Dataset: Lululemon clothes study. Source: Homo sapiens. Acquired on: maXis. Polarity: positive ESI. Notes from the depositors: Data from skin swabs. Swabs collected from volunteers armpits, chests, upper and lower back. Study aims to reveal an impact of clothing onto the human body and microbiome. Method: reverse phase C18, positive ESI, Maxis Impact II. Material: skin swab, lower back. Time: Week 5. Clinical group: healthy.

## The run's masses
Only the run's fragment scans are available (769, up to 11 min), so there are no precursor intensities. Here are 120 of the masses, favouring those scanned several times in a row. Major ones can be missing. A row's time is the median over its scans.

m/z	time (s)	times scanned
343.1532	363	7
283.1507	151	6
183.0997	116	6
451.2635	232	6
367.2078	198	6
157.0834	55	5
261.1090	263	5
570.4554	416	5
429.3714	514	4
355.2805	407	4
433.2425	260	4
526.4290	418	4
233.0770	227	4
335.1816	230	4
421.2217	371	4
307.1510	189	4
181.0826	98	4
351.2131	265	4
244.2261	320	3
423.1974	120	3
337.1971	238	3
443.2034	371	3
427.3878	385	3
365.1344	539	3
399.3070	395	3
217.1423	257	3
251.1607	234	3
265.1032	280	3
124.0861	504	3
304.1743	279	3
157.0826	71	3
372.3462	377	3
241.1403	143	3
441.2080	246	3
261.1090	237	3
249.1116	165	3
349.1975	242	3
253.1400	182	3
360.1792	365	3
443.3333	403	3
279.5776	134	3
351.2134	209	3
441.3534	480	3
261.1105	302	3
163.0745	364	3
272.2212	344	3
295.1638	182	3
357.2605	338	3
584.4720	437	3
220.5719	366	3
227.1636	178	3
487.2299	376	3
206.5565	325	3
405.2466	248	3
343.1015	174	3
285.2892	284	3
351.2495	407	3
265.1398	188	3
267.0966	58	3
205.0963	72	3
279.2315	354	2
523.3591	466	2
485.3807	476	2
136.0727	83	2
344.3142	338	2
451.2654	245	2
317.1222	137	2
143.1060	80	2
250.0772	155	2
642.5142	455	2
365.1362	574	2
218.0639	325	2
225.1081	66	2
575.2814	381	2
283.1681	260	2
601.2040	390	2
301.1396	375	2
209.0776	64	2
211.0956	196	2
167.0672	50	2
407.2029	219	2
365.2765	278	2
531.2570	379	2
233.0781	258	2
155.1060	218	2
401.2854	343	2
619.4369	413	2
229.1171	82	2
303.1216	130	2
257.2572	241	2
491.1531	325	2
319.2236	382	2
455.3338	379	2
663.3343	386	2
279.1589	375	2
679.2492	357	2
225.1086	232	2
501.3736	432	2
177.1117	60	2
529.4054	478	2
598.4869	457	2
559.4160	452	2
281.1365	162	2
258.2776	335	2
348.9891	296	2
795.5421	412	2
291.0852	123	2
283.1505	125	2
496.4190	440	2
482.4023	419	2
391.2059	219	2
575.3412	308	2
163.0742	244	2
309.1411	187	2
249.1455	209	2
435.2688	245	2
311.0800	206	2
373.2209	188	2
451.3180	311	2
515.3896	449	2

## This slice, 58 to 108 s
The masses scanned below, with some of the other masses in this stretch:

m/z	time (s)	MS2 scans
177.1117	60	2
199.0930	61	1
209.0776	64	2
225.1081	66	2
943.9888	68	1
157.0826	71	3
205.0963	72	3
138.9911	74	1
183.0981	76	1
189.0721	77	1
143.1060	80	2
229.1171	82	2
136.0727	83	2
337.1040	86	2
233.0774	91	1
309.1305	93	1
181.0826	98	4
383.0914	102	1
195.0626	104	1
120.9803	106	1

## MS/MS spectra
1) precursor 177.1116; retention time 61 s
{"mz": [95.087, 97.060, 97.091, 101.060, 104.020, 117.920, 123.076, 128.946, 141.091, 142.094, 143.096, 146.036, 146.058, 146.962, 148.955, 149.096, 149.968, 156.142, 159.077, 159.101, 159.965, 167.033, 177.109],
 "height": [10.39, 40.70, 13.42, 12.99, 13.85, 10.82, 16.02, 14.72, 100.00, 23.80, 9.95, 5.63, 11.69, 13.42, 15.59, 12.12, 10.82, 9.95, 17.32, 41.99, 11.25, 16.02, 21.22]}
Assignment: Ion formula probably C8H17O4+.

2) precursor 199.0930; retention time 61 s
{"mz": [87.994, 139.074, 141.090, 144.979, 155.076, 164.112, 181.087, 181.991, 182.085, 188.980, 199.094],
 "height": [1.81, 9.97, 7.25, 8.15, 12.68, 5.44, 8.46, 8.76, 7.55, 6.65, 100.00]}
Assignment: Composition C8H16NaO4+; not identified further. This ion alone may not settle the call.

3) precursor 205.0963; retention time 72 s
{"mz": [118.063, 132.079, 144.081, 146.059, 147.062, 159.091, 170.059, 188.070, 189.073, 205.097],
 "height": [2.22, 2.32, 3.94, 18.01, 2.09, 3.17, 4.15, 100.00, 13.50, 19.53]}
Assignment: [M+H]+ of C11H12N2O2, probably Tryptophan, NC(Cc1c[nH]c2ccccc12)C(=O)O. (p = 0.84).
Peak assignments:
- 146.059 C9H8NO+
- 170.059 C11H8NO+
- 188.070 C11H10NO2+
- 205.097 C11H13N2O2+ precursor
Possible structures for C11H12N2O2 [M+H]+ (probability):
- Tryptophan, NC(Cc1c[nH]c2ccccc12)C(=O)O (84%)
- not listed (16%)

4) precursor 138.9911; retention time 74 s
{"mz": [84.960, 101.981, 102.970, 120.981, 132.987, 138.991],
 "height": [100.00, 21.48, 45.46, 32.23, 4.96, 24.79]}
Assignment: Likely calcium adduct ion: CaCH7O5+. (p = 0.79)

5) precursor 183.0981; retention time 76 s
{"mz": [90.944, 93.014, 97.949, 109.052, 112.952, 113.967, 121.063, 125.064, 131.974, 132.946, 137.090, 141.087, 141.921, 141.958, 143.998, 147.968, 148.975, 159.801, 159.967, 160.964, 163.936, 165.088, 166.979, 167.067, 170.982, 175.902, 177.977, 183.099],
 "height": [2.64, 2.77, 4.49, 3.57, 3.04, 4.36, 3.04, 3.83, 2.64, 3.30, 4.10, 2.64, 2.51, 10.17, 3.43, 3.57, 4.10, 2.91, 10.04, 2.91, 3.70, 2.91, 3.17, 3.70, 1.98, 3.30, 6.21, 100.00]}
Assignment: Reads as inorganic or metal-containing ion. A better scan would help confirm this. (p = 0.78)

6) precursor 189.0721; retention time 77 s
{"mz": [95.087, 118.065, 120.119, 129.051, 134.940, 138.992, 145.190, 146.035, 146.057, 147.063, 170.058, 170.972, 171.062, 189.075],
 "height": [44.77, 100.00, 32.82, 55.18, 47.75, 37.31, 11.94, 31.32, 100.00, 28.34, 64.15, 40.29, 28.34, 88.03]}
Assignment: Mass differences fit C2H4O2 to 129.051. Low-mass fragments fit 95.087 C7H11+. No formula scored well. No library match.

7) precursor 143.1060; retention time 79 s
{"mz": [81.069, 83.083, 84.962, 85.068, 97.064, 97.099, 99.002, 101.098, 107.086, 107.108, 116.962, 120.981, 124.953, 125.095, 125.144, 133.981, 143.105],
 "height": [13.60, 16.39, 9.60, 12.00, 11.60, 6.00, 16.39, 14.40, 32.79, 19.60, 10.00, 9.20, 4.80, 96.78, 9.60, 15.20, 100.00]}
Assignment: Composition C8H15O2+; not identified further. A better scan would help confirm this. (p = 0.98).
Peak assignments:
- 81.069 C6H9+
- 97.064 C6H9O+
- 97.099 C7H13+
- 101.098 C6H13O+
- 107.086 C8H11+
- 125.095 C8H13O+
- 143.105 C8H15O2+ precursor

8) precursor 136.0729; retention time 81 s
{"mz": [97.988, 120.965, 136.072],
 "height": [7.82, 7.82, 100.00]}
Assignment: Ion formula probably C6H11NNaO+. A better scan would help confirm this.

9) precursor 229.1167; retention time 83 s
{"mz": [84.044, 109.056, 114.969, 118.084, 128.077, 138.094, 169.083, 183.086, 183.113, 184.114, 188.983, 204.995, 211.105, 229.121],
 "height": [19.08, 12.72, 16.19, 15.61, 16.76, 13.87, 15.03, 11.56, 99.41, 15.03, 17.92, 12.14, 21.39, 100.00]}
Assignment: Ion formula probably C10H17N2O4+.

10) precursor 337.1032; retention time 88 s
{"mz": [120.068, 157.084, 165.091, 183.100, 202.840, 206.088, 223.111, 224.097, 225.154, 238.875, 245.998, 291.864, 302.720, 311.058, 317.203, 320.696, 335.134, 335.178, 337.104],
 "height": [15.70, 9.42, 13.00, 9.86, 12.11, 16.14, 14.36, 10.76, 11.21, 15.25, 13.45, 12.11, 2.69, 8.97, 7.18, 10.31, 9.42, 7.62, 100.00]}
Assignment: Composition C18H18NaO5+; not identified further. This ion alone may not settle the call.

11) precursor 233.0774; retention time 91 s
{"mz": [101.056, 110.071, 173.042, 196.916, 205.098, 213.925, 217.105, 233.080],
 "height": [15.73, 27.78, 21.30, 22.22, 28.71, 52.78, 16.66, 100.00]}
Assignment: Ion formula probably C11H14NaO4+. A better scan would help confirm this.

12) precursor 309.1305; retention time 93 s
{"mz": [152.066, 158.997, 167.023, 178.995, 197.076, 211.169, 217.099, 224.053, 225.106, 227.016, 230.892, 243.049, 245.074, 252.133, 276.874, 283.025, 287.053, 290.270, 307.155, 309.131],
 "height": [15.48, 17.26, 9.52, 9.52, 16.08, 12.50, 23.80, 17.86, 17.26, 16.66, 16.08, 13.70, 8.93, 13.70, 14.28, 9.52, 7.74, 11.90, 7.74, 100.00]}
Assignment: Ion formula probably C14H22NaO6+. This ion alone may not settle the call. Some main peaks are unassigned, so the spectrum may be mixed.

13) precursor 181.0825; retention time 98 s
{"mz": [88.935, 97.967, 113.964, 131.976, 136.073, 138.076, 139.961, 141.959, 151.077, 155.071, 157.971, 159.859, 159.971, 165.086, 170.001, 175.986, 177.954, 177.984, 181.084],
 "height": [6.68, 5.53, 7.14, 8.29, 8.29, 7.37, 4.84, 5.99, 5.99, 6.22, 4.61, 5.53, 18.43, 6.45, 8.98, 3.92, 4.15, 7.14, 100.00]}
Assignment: Reads as inorganic or metal-containing ion. A better scan would help confirm this. (p = 0.76)

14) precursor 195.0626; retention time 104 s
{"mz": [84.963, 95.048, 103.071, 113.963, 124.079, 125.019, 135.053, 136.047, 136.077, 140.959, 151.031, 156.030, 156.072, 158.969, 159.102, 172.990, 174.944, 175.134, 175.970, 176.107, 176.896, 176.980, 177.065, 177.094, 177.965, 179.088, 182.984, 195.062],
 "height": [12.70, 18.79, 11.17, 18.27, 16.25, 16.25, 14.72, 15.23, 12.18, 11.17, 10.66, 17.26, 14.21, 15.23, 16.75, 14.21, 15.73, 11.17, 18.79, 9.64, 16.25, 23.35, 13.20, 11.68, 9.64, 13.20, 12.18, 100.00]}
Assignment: Ion formula probably C8H12NaO4+. A better scan would help confirm this. Some main peaks are unassigned, so the spectrum may be mixed.

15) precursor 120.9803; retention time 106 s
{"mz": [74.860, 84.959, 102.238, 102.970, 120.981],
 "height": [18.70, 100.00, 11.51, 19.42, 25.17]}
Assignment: Reads as inorganic or metal-containing ion. A better scan would help confirm this. (p = 0.74)

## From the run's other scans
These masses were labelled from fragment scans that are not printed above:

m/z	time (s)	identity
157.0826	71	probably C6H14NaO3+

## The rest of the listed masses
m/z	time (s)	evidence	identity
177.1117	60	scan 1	tentatively C8H17O4+
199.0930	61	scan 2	probably C8H16NaO4+
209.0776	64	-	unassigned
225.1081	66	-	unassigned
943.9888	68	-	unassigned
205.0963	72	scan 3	likely Tryptophan, C11H12N2O2 [M+H]+
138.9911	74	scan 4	probably a calcium adduct ion
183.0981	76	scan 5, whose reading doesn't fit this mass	unassigned
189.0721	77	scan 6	unassigned
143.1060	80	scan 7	probably C8H15O2+
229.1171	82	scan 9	tentatively C10H17N2O4+
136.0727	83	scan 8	tentatively C6H11NNaO+
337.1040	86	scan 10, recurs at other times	probably C18H18NaO5+ (perhaps background, or a peak's tail)
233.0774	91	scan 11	tentatively C11H14NaO4+
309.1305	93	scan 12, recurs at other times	tentatively C14H22NaO6+ (the spectrum may be mixed) (perhaps background, or a peak's tail)
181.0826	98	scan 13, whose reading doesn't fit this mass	unassigned
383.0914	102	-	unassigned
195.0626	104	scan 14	tentatively C8H12NaO4+ (the spectrum may be mixed)
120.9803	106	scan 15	probably an inorganic or metal-containing ion